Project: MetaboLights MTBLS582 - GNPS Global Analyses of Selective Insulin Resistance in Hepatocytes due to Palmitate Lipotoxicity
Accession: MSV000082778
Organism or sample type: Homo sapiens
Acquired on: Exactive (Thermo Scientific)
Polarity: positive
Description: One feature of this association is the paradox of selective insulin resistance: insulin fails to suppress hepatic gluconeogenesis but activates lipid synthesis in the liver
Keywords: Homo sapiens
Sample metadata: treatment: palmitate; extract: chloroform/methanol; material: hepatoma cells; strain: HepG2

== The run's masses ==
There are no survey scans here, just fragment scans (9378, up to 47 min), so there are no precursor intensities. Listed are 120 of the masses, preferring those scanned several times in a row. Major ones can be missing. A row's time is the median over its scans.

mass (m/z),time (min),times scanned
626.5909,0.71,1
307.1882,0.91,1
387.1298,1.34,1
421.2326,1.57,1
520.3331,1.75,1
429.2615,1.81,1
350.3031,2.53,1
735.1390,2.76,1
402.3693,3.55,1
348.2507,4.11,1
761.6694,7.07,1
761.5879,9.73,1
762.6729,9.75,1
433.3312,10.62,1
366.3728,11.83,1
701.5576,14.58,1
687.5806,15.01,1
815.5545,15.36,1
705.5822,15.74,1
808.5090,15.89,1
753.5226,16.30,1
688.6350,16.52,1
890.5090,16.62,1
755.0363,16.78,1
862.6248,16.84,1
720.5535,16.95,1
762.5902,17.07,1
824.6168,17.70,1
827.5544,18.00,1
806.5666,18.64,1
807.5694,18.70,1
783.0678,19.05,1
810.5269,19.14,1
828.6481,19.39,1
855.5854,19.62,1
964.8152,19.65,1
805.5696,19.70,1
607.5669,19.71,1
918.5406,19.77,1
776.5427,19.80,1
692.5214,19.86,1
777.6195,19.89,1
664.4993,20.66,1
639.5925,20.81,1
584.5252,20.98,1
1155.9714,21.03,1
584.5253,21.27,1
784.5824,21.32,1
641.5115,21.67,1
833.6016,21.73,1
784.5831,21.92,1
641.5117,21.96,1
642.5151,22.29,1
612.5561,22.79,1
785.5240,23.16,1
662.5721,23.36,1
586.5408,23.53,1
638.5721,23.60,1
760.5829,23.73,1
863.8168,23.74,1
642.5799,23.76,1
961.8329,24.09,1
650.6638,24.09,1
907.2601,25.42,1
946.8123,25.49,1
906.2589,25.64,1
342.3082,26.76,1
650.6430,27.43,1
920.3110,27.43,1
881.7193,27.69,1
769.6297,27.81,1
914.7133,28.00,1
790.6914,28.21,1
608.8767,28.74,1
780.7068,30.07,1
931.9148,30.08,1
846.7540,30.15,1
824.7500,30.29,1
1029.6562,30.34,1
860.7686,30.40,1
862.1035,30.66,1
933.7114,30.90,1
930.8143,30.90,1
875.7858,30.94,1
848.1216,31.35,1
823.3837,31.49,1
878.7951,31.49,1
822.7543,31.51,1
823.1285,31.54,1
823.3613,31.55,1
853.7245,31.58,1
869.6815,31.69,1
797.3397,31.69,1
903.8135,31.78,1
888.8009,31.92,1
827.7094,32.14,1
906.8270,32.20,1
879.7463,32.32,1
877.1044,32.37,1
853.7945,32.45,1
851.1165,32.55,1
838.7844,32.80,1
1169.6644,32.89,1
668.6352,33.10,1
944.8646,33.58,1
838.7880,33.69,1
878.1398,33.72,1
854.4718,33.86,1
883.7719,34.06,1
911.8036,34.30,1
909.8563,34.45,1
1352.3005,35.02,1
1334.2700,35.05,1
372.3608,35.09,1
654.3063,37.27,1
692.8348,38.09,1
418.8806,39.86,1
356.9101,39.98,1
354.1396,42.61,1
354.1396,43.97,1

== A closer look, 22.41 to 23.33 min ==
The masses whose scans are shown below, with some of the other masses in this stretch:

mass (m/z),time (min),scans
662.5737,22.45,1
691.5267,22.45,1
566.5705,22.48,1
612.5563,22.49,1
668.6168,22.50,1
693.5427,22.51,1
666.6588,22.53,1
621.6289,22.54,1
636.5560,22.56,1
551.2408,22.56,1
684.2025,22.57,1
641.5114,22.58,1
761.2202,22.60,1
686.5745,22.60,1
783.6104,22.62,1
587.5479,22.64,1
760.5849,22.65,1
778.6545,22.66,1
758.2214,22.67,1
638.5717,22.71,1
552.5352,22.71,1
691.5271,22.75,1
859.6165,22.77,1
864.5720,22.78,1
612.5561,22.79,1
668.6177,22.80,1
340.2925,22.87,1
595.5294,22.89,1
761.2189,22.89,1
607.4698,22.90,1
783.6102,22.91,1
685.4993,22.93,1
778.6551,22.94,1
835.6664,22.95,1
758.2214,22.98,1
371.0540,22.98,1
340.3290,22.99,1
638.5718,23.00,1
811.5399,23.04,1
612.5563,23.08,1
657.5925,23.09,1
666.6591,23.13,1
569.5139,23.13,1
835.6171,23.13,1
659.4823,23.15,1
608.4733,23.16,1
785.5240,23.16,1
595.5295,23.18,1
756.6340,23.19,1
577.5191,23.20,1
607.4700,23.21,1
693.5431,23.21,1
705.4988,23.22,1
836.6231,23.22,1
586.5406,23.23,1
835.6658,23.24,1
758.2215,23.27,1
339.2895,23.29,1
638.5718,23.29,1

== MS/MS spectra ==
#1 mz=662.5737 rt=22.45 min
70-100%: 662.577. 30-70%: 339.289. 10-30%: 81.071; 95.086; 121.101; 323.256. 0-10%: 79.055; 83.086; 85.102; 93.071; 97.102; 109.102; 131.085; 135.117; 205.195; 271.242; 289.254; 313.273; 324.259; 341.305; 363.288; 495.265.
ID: Composition C41H76NO5+; not identified further.

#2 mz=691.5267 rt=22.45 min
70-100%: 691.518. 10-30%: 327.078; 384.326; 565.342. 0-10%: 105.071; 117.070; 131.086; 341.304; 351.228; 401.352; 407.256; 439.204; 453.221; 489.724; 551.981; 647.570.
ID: Fragments with one fitting formula: 131.086 C10H11+, 117.070 C9H9+, 105.071 C8H9+.

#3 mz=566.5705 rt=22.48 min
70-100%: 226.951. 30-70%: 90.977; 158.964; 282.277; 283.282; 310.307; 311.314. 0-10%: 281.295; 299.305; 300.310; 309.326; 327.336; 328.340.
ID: Composition C36H73N2O2+; not identified further. What was isolated is the M+1 isotope of that ion.

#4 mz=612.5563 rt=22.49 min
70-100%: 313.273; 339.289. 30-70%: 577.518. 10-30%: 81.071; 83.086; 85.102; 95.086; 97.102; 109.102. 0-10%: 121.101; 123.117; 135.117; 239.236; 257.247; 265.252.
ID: DG 16:0_18:1, C37H70O5, [M+NH4]+; diacylglycerol by its class-specific fragments. Double-bond positions are not determined.
Assigned peaks: 135.117 C10H15+; 123.117 C9H15+; 121.101 C9H13+; 109.102 C8H13+; 97.102 C7H13+; 95.086 C7H11+; 85.102 C6H13+; 83.086 C6H11+; 81.071 C6H9+

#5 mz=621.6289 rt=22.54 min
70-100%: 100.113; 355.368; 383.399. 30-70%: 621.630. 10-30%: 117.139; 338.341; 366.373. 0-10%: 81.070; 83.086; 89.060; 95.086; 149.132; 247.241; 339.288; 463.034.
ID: C40H81N2O2+; most likely C40H80N2O2 as [M+H]+. No structure assigned.

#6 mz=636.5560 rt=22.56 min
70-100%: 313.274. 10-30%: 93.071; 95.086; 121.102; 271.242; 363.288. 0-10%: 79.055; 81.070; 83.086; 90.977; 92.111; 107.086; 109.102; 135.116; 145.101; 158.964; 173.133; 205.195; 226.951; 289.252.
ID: Composition C39H74NO5+; not identified further.

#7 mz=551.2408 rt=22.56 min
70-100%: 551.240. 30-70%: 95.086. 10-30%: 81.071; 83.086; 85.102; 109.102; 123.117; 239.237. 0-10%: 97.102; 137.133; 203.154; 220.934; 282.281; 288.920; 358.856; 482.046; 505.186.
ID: Fragments with one fitting formula: 137.133 C10H17+, 123.117 C9H15+, 109.102 C8H13+, 97.102 C7H13+, 95.086 C7H11+, 85.102 C6H13+, 83.086 C6H11+, 81.071 C6H9+.

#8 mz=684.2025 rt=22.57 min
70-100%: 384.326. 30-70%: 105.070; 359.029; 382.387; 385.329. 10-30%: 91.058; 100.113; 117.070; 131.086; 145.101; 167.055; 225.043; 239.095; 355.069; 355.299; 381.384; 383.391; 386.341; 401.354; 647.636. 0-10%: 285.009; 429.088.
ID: Fragments with one fitting formula: 145.101 C11H13+, 131.086 C10H11+, 117.070 C9H9+, 105.070 C8H9+, 100.113 C6H14N+.

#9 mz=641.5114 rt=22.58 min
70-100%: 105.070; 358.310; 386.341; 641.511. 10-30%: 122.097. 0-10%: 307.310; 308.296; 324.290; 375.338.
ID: Best ion formula, uncertain: C39H70NaO5+.
Assigned peaks: 641.511 C39H70NaO5+ precursor; 105.070 C8H9+

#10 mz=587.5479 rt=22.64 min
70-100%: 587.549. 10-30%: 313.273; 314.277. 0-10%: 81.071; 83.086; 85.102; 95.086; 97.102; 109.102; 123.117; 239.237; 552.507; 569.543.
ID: Composition C36H72N2NaO2+; not identified further. This ion alone may not settle the call.

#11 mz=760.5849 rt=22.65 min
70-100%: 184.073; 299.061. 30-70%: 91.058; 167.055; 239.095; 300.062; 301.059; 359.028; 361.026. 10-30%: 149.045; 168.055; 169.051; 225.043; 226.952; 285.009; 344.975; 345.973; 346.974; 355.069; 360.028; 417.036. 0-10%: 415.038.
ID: phosphatidylcholine; PC 34:1; C42H82NO8P; [M+H]+.
Assigned peaks: 239.095 C15H13NO2+•; 184.073 C5H15NO4P+; 149.045 C5H9O5+

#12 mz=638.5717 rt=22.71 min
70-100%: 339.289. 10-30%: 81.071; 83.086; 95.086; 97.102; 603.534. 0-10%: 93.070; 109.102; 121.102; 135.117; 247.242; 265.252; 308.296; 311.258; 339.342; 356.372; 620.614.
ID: The fragments point to diacylglycerol: DG 18:1_18:1, C39H72O5, [M+NH4]+.
Assigned peaks: 308.296 C20H38NO+; 135.117 C10H15+; 121.102 C9H13+; 109.102 C8H13+; 97.102 C7H13+; 95.086 C7H11+; 93.070 C7H9+; 83.086 C6H11+; 81.071 C6H9+

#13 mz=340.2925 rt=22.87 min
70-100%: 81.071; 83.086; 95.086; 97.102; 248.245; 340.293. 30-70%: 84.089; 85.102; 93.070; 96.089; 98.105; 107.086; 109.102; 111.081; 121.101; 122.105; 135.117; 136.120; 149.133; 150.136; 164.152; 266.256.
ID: Composition C21H39O3+; not identified further. Likely class: Glycerolipids. What was isolated is the M+1 isotope of that ion.

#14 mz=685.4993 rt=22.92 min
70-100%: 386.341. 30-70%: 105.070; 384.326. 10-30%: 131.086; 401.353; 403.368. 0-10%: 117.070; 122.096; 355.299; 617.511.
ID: Tentative formulas, best first: C37H69N2O9+ 0.36. Fragments with one fitting formula: 131.086 C10H11+, 122.096 C8H12N+, 117.070 C9H9+, 105.070 C8H9+.

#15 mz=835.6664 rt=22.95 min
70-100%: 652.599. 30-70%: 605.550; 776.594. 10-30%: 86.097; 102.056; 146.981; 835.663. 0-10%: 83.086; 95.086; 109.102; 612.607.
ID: C47H93N2NaO6P+; most likely C47H93N2O6P as [M+Na]+. No structure assigned. Likely class: Sphingolipids.
Assigned peaks: 835.663 C47H93N2NaO6P+ precursor; 776.594 C44H84NNaO6P+ loss of C3H9N; 612.607 C40H79NNaO+; 109.102 C8H13+; 102.056 C4H8NO2+; 95.086 C7H11+; 86.097 C5H12N+; 83.086 C6H11+

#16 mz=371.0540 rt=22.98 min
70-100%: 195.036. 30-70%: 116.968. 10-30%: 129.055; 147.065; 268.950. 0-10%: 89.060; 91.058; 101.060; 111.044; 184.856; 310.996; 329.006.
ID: Likely metal adduct ion.

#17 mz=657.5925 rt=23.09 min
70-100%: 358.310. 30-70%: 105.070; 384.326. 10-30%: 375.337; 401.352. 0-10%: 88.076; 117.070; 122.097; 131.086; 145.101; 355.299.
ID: Best ion formula, uncertain: C42H77N2O3+.

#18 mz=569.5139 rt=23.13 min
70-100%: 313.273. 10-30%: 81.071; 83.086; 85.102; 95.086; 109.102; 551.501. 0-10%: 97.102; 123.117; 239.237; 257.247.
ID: Composition C35H69O5+; not identified further.

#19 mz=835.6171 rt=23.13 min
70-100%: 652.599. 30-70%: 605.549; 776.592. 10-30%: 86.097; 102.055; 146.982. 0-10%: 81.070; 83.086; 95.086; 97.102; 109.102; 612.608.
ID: Fragments with one fitting formula: 109.102 C8H13+, 102.055 C4H8NO2+, 97.102 C7H13+, 95.086 C7H11+, 86.097 C5H12N+, 83.086 C6H11+, 81.070 C6H9+.

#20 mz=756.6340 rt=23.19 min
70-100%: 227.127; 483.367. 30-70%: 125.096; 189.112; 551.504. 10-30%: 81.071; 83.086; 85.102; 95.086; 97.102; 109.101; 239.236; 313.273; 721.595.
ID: Composition C44H86NO8+; not identified further. Likely class: Glycerolipids.
Assigned peaks: 551.504 C35H67O4+; 189.112 C9H17O4+; 125.096 C8H13O+; 109.101 C8H13+; 97.102 C7H13+; 95.086 C7H11+; 85.102 C6H13+; 83.086 C6H11+; 81.071 C6H9+

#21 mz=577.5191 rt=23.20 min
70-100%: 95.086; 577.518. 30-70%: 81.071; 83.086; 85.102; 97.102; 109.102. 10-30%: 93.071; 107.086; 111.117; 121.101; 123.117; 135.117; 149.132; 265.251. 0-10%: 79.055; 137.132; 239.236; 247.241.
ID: Composition C37H69O4+; not identified further. Likely class: Glycerolipids.
Assigned peaks: 577.518 C37H69O4+ precursor; 149.132 C11H17+; 137.132 C10H17+; 135.117 C10H15+; 123.117 C9H15+; 121.101 C9H13+; 111.117 C8H15+; 109.102 C8H13+; 107.086 C8H11+; 97.102 C7H13+; 95.086 C7H11+; 93.071 C7H9+; 85.102 C6H13+; 83.086 C6H11+; 81.071 C6H9+; 79.055 C6H7+

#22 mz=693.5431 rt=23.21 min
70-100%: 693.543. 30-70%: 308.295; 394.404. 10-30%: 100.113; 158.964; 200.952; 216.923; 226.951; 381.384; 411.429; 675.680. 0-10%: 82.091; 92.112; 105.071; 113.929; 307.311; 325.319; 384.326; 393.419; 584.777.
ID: Fragments with one fitting formula: 105.071 C8H9+, 100.113 C6H14N+.

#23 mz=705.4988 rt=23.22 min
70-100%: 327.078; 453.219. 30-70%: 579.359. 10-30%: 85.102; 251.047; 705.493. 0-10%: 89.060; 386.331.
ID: Best ion formula, uncertain: C45H70O4P+.

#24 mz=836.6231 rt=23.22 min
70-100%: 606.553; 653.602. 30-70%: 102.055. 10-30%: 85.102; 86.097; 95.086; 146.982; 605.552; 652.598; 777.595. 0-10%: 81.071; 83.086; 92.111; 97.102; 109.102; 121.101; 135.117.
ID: Fragments with one fitting formula: 109.102 C8H13+, 102.055 C4H8NO2+, 97.102 C7H13+, 95.086 C7H11+, 86.097 C5H12N+, 85.102 C6H13+, 81.071 C6H9+.

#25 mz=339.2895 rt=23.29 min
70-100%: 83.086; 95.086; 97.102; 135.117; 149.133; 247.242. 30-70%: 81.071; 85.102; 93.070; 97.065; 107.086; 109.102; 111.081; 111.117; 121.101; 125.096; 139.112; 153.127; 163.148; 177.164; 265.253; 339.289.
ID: Composition C21H39O3+; not identified further. Likely class: Glycerolipids. May be an in-source fragment.
Assigned peaks: 339.289 C21H39O3+ precursor; 177.164 C13H21+ loss of C8H18O3; 163.148 C12H19+ loss of C9H20O3; 153.127 C10H17O+ loss of C11H22O2; 149.133 C11H17+ loss of C10H22O3; 139.112 C9H15O+; 135.117 C10H15+; 125.096 C8H13O+; 121.101 C9H13+; 111.117 C8H15+; 111.081 C7H11O+; 109.102 C8H13+; 107.086 C8H11+; 97.102 C7H13+; 97.065 C6H9O+; 95.086 C7H11+; 93.070 C7H9+; 85.102 C6H13+; 83.086 C6H11+; 81.071 C6H9+

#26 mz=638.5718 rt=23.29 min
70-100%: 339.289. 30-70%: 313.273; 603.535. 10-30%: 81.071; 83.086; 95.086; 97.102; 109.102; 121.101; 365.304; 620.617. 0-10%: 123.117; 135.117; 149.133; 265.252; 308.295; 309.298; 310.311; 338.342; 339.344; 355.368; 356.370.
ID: [M+NH4]+ of DG 18:1_18:1, C39H72O5 (rule-based lipid annotation).
Assigned peaks: 338.342 C22H44NO+; 310.311 C20H40NO+; 149.133 C11H17+; 135.117 C10H15+; 123.117 C9H15+; 121.101 C9H13+; 109.102 C8H13+; 97.102 C7H13+; 95.086 C7H11+; 83.086 C6H11+; 81.071 C6H9+

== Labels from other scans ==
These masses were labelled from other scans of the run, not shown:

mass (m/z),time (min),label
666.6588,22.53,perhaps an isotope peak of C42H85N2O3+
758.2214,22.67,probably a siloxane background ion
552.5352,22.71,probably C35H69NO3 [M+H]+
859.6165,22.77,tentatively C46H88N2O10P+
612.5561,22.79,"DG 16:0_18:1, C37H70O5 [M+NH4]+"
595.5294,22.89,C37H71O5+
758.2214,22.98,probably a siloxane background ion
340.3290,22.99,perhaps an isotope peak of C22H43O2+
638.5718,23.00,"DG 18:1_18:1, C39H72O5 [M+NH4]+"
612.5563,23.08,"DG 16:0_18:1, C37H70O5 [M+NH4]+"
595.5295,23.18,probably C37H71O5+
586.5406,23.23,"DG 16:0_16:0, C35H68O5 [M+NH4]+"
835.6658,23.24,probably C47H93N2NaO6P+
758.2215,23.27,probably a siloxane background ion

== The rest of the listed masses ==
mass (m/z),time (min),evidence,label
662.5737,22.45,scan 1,probably C41H76NO5+
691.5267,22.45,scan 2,no label
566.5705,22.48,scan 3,perhaps an isotope peak of C36H73N2O2+
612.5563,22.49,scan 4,"DG 16:0_18:1, C37H70O5 [M+NH4]+"
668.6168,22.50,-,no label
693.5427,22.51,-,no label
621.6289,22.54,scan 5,probably C40H80N2O2 [M+H]+
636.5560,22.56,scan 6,probably C39H74NO5+
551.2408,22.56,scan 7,no label
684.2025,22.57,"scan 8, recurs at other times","no label (perhaps background, or a peak's tail)"
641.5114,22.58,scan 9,tentatively C39H70NaO5+
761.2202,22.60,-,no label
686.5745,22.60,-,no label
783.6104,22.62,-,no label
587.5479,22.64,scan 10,probably C36H72N2NaO2+
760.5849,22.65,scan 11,"PC 34:1, C42H82NO8P [M+H]+"
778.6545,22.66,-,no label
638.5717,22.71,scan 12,"DG 18:1_18:1, C39H72O5 [M+NH4]+"
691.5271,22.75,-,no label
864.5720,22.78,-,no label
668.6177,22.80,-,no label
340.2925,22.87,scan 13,perhaps an isotope peak of C21H39O3+
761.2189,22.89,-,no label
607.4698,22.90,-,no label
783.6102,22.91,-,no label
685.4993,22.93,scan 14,no label
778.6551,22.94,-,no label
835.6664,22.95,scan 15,probably C47H93N2O6P [M+Na]+
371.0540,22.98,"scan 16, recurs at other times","probably a metal adduct ion (perhaps background, or a peak's tail)"
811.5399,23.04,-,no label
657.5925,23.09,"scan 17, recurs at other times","tentatively C42H77N2O3+ (perhaps background, or a peak's tail)"
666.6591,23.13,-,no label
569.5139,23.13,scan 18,probably C35H69O5+
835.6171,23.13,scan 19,no label
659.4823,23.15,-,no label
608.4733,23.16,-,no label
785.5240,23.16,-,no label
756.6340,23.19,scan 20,C44H86NO8+
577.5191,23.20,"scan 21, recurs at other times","C37H69O4+ (perhaps background, or a peak's tail)"
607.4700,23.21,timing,probably [M+K]+ of the molecule that gives 586.5406 (DG 16:0_16:0)
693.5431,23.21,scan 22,no label
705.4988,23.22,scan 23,tentatively C45H70O4P+
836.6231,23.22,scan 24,no label
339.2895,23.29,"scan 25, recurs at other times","C21H39O3+ (perhaps background, or a peak's tail)"
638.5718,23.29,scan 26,"DG 18:1_18:1, C39H72O5 [M+NH4]+"

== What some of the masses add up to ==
- At 23.23 min, 2 masses probably come from one molecule, DG 16:0_16:0 (C35H68O5): 586.5406 [M+NH4]+ and 607.4700 [M+K]+.